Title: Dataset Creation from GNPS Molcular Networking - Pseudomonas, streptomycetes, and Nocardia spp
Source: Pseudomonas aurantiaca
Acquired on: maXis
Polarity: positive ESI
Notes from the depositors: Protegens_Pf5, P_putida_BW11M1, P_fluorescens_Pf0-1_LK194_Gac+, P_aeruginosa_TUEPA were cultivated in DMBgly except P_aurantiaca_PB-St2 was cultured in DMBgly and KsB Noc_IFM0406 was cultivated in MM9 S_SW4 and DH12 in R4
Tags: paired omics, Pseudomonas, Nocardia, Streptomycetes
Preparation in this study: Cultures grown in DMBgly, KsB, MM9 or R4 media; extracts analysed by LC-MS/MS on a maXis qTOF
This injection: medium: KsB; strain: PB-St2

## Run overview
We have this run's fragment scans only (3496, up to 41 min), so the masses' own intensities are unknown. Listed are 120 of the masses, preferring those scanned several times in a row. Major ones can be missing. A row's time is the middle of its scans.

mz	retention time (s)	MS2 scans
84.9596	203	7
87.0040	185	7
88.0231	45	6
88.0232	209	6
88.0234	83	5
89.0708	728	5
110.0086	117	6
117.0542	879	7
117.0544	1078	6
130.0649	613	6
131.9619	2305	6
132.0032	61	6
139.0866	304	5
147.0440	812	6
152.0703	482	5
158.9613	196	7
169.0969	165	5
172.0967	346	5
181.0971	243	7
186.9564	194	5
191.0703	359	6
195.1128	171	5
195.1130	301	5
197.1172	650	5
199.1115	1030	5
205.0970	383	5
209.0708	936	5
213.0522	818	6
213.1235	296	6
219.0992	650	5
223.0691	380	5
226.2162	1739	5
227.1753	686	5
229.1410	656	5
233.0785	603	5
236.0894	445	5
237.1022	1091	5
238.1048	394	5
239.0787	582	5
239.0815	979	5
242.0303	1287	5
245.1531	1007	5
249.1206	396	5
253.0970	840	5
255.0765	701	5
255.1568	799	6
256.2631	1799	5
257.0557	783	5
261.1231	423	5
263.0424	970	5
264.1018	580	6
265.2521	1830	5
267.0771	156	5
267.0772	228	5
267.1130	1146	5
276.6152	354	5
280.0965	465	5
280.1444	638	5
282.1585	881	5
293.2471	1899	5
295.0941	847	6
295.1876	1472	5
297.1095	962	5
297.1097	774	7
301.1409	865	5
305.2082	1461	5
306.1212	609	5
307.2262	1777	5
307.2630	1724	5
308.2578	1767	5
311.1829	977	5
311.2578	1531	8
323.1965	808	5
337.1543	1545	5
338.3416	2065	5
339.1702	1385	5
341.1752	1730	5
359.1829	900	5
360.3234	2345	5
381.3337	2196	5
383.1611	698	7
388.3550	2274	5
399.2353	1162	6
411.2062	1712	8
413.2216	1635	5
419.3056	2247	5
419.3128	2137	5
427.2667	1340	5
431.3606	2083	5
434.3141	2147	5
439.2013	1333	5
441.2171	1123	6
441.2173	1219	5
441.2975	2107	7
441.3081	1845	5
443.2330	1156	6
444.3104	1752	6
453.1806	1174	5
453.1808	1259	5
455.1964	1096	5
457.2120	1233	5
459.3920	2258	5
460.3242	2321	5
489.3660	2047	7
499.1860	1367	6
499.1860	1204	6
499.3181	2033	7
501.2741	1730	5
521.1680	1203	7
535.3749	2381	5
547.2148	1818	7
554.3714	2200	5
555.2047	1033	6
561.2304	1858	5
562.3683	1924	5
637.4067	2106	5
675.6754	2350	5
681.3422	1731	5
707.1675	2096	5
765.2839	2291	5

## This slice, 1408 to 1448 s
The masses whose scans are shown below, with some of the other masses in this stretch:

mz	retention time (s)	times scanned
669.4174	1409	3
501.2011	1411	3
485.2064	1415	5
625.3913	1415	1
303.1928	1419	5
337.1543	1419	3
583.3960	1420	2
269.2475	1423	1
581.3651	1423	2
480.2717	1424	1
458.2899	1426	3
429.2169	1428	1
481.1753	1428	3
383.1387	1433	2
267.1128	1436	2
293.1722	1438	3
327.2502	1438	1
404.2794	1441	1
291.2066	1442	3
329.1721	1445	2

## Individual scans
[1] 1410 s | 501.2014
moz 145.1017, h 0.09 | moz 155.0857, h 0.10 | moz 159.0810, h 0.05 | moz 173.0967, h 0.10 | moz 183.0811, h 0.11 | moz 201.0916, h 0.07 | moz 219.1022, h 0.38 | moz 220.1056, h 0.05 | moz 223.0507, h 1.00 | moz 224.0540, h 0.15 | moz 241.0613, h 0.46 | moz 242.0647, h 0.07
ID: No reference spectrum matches. Tentative formulas, best first: C21H33N4O8S+ 0.14. Small ions: 155.0857 C12H11+, 145.1017 C11H13+.

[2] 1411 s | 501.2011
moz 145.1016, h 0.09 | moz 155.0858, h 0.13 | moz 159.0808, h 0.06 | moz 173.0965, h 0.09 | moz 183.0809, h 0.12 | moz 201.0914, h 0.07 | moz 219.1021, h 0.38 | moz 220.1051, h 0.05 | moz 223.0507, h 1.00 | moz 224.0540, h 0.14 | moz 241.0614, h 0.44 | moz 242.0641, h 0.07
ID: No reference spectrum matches. Tentative formulas, best first: C21H33N4O8S+ 0.24. Small ions: 155.0858 C12H11+, 145.1016 C11H13+.

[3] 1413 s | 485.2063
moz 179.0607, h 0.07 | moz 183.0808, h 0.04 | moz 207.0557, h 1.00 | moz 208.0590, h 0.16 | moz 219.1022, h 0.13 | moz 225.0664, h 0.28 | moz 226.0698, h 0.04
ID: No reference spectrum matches. Tentative formulas, best first: C21H33N4O7S+ 0.13.

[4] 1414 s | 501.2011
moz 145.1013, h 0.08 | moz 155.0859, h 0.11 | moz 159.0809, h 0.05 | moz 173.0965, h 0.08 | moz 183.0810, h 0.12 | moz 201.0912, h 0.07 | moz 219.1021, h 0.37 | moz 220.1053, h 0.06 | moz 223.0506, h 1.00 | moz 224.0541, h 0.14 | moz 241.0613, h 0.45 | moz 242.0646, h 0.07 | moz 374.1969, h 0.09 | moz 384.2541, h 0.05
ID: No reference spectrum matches. Tentative formulas, best first: C21H33N4O8S+ 0.18. Small ions: 155.0859 C12H11+, 145.1013 C11H13+.

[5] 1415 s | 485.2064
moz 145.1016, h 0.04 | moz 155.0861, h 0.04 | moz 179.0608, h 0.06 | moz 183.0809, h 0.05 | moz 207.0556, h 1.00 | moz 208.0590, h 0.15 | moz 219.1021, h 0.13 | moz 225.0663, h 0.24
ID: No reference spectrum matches. Tentative formulas, best first: C21H33N4O7S+ 0.12.

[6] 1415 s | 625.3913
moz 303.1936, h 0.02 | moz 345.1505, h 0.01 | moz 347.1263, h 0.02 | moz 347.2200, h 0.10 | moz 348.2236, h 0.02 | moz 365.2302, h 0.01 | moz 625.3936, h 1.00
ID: Likely formula C32H58O10 ([M+Na]+, ion C32H58NaO10+). This ion alone may not settle the call.
Peak formulas, by exact mass: m/z 625.3936 precursor | m/z 365.2302 C19H34NaO5+ | m/z 347.2200 C19H32NaO4+ | m/z 303.1936 C17H28NaO3+

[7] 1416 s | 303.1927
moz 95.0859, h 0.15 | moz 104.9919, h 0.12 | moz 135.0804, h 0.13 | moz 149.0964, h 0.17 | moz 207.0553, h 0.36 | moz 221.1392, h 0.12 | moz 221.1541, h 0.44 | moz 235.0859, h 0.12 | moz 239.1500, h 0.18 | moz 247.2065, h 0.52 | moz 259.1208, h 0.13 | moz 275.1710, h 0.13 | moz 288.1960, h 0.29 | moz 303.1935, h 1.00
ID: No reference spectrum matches. No formula scored well. Small ions: 149.0964 C10H13O+, 95.0859 C7H11+.

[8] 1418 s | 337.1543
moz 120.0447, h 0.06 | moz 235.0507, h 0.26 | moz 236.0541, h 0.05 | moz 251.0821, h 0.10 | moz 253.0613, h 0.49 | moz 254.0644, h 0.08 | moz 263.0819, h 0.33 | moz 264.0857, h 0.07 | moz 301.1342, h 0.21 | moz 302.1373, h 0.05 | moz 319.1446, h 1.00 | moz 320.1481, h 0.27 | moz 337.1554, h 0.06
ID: Likely formula C20H20N2O3 ([M+H]+, ion C20H21N2O3+). Likely class: Diazanaphthalenes.
Peak formulas, by exact mass: m/z 337.1554 precursor | m/z 319.1446 C20H19N2O2+ (loss of H2O) | m/z 301.1342 C20H17N2O+ (loss of 2 H2O) | m/z 263.0819 C16H11N2O2+ (loss of C4H10O) | m/z 253.0613 C14H9N2O3+ (loss of C6H12) | m/z 251.0821 C15H11N2O2+ (loss of C5H10O) | m/z 120.0447 C7H6NO+

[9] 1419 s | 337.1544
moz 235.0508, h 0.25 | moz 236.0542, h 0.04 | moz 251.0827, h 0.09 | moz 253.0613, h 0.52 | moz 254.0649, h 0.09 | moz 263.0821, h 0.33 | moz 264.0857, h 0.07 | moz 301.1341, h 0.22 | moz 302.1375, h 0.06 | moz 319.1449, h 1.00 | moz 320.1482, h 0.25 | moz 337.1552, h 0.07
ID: Likely formula C20H20N2O3 ([M+H]+, ion C20H21N2O3+). Likely class: Diazanaphthalenes.
Peak formulas, by exact mass: m/z 337.1552 precursor | m/z 319.1449 C20H19N2O2+ (loss of H2O) | m/z 301.1341 C20H17N2O+ (loss of 2 H2O) | m/z 263.0821 C16H11N2O2+ (loss of C4H10O) | m/z 253.0613 C14H9N2O3+ (loss of C6H12) | m/z 251.0827 C15H11N2O2+ (loss of C5H10O)

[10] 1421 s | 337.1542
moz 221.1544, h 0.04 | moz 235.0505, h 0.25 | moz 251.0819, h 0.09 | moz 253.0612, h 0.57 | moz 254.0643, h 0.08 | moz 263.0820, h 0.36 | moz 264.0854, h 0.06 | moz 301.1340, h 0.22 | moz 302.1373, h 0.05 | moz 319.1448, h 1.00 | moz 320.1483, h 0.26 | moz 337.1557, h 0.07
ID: Likely formula C20H20N2O3 ([M+H]+, ion C20H21N2O3+). Likely class: Diazanaphthalenes.
Peak formulas, by exact mass: m/z 337.1557 precursor | m/z 319.1448 C20H19N2O2+ (loss of H2O) | m/z 301.1340 C20H17N2O+ (loss of 2 H2O) | m/z 263.0820 C16H11N2O2+ (loss of C4H10O) | m/z 253.0612 C14H9N2O3+ (loss of C6H12) | m/z 251.0819 C15H11N2O2+ (loss of C5H10O)

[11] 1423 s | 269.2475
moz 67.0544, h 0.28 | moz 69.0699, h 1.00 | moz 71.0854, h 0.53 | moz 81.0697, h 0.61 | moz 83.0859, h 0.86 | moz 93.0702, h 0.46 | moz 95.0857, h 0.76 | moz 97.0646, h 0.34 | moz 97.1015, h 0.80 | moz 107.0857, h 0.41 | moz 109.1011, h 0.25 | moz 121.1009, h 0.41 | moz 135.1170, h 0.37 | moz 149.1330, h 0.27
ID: Composition C17H33O2+; not identified further.
Peak formulas, by exact mass: m/z 135.1170 C10H15+ | m/z 121.1009 C9H13+ | m/z 109.1011 C8H13+ | m/z 107.0857 C8H11+ | m/z 97.1015 C7H13+ | m/z 97.0646 C6H9O+ | m/z 95.0857 C7H11+ | m/z 93.0702 C7H9+ | m/z 83.0859 C6H11+ | m/z 81.0697 C6H9+ | m/z 71.0854 C5H11+ | m/z 69.0699 C5H9+ | m/z 67.0544 C5H7+
Structure candidates for C17H34O3 [M+H-H2O]+, most likely first: 7% methyl 7-hydroxyhexadecanoate, CCCCCCCCCC(O)CCCCCC(=O)OC | 7% methyl 10-hydroxyhexadecanoate, CCCCCCC(O)CCCCCCCCC(=O)OC | 6% methyl 8-hydroxyhexadecanoate, CCCCCCCCC(O)CCCCCCC(=O)OC | 5% methyl 6-hydroxyhexadecanoate, CCCCCCCCCCC(O)CCCCC(=O)OC | 3% methyl 9-hydroxyhexadecanoate, CCCCCCCC(O)CCCCCCCC(=O)OC | 72% not listed

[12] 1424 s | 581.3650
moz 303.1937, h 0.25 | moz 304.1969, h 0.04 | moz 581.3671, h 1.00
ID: [M+Na]+ of C30H54O9; best candidate, uncertain: Anapoe-X-114, CC(C)(C)CC(C)(C)c1ccc(OCCOCCOCCOCCOCCOCCOCCOCCO)cc1. This ion alone may not settle the call.
Peak formulas, by exact mass: m/z 581.3671 precursor | m/z 303.1937 C17H28NaO3+

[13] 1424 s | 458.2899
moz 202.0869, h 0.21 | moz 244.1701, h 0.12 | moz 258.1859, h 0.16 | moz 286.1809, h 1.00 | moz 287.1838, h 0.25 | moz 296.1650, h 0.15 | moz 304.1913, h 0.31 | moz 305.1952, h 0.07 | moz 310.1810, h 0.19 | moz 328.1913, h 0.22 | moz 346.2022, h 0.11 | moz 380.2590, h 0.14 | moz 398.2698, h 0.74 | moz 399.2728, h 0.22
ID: Composition C27H40NO5+; not identified further.
Peak formulas, by exact mass: m/z 398.2698 C25H36NO3+ (loss of C2H4O2) | m/z 380.2590 C25H34NO2+ (loss of C2H6O3) | m/z 346.2022 C20H28NO4+ | m/z 328.1913 C20H26NO3+ | m/z 310.1810 C20H24NO2+ | m/z 304.1913 C18H26NO3+ | m/z 296.1650 C19H22NO2+ | m/z 286.1809 C18H24NO2+ | m/z 258.1859 C17H24NO+ | m/z 244.1701 C16H22NO+ | m/z 202.0869 C12H12NO2+

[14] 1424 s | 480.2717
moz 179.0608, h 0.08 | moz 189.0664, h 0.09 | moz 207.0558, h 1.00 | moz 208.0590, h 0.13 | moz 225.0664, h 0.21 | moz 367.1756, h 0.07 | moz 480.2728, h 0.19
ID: Composition C27H39NNaO5+; not identified further. This ion alone may not settle the call. Some main peaks are unassigned, so the spectrum may be mixed.

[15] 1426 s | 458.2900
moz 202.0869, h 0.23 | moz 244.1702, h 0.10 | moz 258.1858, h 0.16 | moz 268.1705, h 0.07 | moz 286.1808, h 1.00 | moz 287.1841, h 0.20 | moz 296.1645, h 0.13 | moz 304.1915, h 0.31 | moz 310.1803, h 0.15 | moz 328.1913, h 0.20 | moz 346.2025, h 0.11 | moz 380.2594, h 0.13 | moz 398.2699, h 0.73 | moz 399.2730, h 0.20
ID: Composition C27H40NO5+; not identified further.
Peak formulas, by exact mass: m/z 398.2699 C25H36NO3+ (loss of C2H4O2) | m/z 380.2594 C25H34NO2+ (loss of C2H6O3) | m/z 346.2025 C20H28NO4+ | m/z 328.1913 C20H26NO3+ | m/z 310.1803 C20H24NO2+ | m/z 304.1915 C18H26NO3+ | m/z 296.1645 C19H22NO2+ | m/z 286.1808 C18H24NO2+ | m/z 268.1705 C18H22NO+ | m/z 258.1858 C17H24NO+ | m/z 244.1702 C16H22NO+ | m/z 202.0869 C12H12NO2+

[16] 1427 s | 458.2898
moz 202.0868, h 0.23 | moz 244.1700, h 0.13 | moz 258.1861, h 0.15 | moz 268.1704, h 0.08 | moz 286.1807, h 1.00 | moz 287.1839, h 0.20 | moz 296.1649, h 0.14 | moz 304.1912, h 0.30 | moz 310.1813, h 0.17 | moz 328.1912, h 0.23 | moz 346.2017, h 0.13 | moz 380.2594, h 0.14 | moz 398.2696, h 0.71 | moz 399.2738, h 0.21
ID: Composition C27H40NO5+; not identified further.
Peak formulas, by exact mass: m/z 398.2696 C25H36NO3+ (loss of C2H4O2) | m/z 380.2594 C25H34NO2+ (loss of C2H6O3) | m/z 346.2017 C20H28NO4+ | m/z 328.1912 C20H26NO3+ | m/z 310.1813 C20H24NO2+ | m/z 304.1912 C18H26NO3+ | m/z 296.1649 C19H22NO2+ | m/z 286.1807 C18H24NO2+ | m/z 268.1704 C18H22NO+ | m/z 258.1861 C17H24NO+ | m/z 244.1700 C16H22NO+ | m/z 202.0868 C12H12NO2+

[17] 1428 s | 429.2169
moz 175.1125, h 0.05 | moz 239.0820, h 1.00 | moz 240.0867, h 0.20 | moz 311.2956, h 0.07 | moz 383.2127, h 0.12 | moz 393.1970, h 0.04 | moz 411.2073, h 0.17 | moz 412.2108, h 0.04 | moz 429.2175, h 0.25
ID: Best ion formula, uncertain: C27H29N2O3+.
Peak formulas, by exact mass: m/z 429.2175 precursor | m/z 411.2073 C27H27N2O2+ (loss of H2O) | m/z 393.1970 C27H25N2O+ (loss of 2 H2O) | m/z 383.2127 C26H27N2O+ (loss of CH2O2) | m/z 239.0820 C14H11N2O2+ | m/z 175.1125 C12H15O+

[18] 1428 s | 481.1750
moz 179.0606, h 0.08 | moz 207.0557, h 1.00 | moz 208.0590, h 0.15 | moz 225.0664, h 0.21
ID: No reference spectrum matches. Tentative formulas, best first: C21H29N4O7S+ 0.18.

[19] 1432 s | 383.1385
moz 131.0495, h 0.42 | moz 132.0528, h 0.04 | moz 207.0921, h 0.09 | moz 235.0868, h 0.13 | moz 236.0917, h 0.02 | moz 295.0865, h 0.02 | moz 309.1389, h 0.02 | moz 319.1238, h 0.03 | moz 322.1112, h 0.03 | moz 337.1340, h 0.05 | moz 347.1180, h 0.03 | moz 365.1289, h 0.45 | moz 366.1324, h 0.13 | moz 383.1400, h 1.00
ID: Likely formula C24H18N2O3 ([M+H]+, ion C24H19N2O3+).
Peak formulas, by exact mass: m/z 383.1400 precursor | m/z 365.1289 C24H17N2O2+ (loss of H2O) | m/z 347.1180 C24H15N2O+ (loss of 2 H2O) | m/z 337.1340 C23H17N2O+ (loss of CH2O2) | m/z 319.1238 C23H15N2+ (loss of CH2O2 + H2O) | m/z 309.1389 C22H17N2+ (loss of C2H2O3) | m/z 295.0865 C20H11N2O+ (loss of C4H8O2) | m/z 235.0868 C15H11N2O+ | m/z 207.0921 C14H11N2+ | m/z 131.0495 C9H7O+

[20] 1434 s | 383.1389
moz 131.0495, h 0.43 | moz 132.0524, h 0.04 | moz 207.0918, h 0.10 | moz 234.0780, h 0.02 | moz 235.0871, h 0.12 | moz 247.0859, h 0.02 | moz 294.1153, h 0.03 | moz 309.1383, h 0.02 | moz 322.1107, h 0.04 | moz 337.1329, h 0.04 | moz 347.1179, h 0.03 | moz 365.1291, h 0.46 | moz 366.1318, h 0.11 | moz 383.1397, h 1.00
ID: Likely formula C24H18N2O3 ([M+H]+, ion C24H19N2O3+).
Peak formulas, by exact mass: m/z 383.1397 precursor | m/z 365.1291 C24H17N2O2+ (loss of H2O) | m/z 347.1179 C24H15N2O+ (loss of 2 H2O) | m/z 309.1383 C22H17N2+ (loss of C2H2O3) | m/z 235.0871 C15H11N2O+ | m/z 207.0918 C14H11N2+ | m/z 131.0495 C9H7O+

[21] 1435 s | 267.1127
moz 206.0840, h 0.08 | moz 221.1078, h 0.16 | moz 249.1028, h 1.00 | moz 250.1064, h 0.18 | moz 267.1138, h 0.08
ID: Likely formula C16H14N2O2 ([M+H]+, ion C16H15N2O2+).
Peak formulas, by exact mass: m/z 267.1138 precursor | m/z 249.1028 C16H13N2O+ (loss of H2O) | m/z 221.1078 C15H13N2+ (loss of CH2O2)

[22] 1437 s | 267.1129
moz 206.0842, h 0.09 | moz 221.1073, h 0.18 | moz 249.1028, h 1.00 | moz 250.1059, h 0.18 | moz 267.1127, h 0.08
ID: Likely formula C16H14N2O2 ([M+H]+, ion C16H15N2O2+).
Peak formulas, by exact mass: m/z 267.1127 precursor | m/z 249.1028 C16H13N2O+ (loss of H2O) | m/z 221.1073 C15H13N2+ (loss of CH2O2)

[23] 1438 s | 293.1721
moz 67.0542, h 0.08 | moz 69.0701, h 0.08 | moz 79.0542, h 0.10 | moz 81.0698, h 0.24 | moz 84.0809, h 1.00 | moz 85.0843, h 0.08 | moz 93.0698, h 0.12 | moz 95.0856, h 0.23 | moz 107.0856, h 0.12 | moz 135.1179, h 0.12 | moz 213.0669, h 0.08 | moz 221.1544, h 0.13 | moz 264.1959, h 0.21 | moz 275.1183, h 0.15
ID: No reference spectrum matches. No formula scored well. Small ions: 107.0856 C8H11+, 95.0856 C7H11+, 93.0698 C7H9+, 84.0809 C5H10N+, 81.0698 C6H9+, 79.0542 C6H7+, 69.0701 C5H9+, 67.0542 C5H7+. Possible markers: 84.0809 (lysine or pipecolate immonium).

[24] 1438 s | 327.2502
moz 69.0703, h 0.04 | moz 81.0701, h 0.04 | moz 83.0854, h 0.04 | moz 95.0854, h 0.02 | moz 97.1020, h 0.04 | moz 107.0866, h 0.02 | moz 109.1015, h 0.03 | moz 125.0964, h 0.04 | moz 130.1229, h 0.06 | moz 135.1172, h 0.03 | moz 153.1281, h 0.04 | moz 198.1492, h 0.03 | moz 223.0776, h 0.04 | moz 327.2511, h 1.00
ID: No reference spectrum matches. No formula scored well. Small ions: 125.0964 C8H13O+, 109.1015 C8H13+, 97.1020 C7H13+, 95.0854 C7H11+, 83.0854 C6H11+, 81.0701 C6H9+, 69.0703 C5H9+.

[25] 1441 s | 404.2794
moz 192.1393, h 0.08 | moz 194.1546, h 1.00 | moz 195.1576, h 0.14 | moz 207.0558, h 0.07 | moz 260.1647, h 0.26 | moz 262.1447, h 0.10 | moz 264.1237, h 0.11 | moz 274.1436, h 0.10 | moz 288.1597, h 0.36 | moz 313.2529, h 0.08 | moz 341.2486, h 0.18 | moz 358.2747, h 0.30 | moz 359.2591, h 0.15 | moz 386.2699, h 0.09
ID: Likely formula C24H37NO4 ([M+H]+, ion C24H38NO4+).
Peak formulas, by exact mass: m/z 386.2699 C24H36NO3+ (loss of H2O) | m/z 359.2591 C23H35O3+ (loss of CH3NO) | m/z 358.2747 C23H36NO2+ (loss of CH2O2) | m/z 341.2486 C23H33O2+ (loss of CH5NO2) | m/z 313.2529 C22H33O+ (loss of C2H5NO3) | m/z 288.1597 C17H22NO3+ | m/z 274.1436 C16H20NO3+ | m/z 264.1237 C14H18NO4+ | m/z 262.1447 C15H20NO3+ | m/z 260.1647 C16H22NO2+ | m/z 194.1546 C12H20NO+ | m/z 192.1393 C12H18NO+

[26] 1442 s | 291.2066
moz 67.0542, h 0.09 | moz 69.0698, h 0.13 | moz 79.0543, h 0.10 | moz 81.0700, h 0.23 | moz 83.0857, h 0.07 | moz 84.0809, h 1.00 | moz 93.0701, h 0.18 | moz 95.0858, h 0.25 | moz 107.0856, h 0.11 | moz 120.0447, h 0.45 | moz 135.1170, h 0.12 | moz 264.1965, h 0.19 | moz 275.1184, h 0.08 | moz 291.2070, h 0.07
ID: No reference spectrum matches. Tentative formulas, best first: C17H27N2O2+ 0.54. The first would be C17H26N2O2 as [M+H]+. Assuming C17H27N2O2+: fragment formulas: 264.1965 C16H26NO2+, 135.1170 C10H15+, 120.0447 C7H6NO+, 107.0856 C8H11+, 95.0858 C7H11+, 93.0701 C7H9+, 84.0809 C5H10N+, 83.0857 C6H11+, 81.0700 C6H9+, 79.0543 C6H7+, 69.0698 C5H9+, 67.0542 C5H7+. Neutral losses: HCN to 264.1965.

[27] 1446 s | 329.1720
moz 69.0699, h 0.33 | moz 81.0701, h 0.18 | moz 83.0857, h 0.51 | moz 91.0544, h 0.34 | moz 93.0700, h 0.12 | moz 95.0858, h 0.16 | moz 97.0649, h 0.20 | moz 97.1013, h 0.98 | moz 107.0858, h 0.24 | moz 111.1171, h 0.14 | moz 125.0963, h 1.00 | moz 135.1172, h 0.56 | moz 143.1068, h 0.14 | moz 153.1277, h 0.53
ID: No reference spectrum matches. Tentative formulas, best first: C13H30O7P+ 0.17; C18H26NaO4+ 0.13. Small ions: 153.1277 C10H17O+, 143.1068 C8H15O2+, 135.1172 C10H15+, 125.0963 C8H13O+, 111.1171 C8H15+, 107.0858 C8H11+, 97.1013 C7H13+, 97.0649 C6H9O+, 95.0858 C7H11+, 93.0700 C7H9+, 91.0544 C7H7+, 83.0857 C6H11+, 81.0701 C6H9+, 69.0699 C5H9+. Possible markers: 91.0544 (benzyl or tropylium).

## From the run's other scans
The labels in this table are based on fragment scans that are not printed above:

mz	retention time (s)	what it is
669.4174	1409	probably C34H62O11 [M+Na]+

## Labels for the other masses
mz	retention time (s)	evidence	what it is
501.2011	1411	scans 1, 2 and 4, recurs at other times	no label (perhaps background, or a peak's tail)
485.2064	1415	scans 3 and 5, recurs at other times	no label (perhaps background, or a peak's tail)
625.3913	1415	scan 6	probably C32H58O10 [M+Na]+
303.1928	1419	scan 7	no label
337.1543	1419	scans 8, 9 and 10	probably C20H20N2O3 [M+H]+
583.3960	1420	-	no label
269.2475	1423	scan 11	C17H33O2+
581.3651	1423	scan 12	tentatively Anapoe-X-114, C30H54O9 [M+Na]+, usually a lab contaminant
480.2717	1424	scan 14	probably C27H39NNaO5+ (the spectrum may be mixed)
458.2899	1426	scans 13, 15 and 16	C27H40NO5+
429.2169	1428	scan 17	tentatively C27H29N2O3+
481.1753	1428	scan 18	no label
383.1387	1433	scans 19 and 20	probably C24H18N2O3 [M+H]+
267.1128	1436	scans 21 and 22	probably C16H14N2O2 [M+H]+
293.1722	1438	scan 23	no label
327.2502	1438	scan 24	no label
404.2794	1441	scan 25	probably C24H37NO4 [M+H]+
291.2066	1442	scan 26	no label
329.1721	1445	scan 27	no label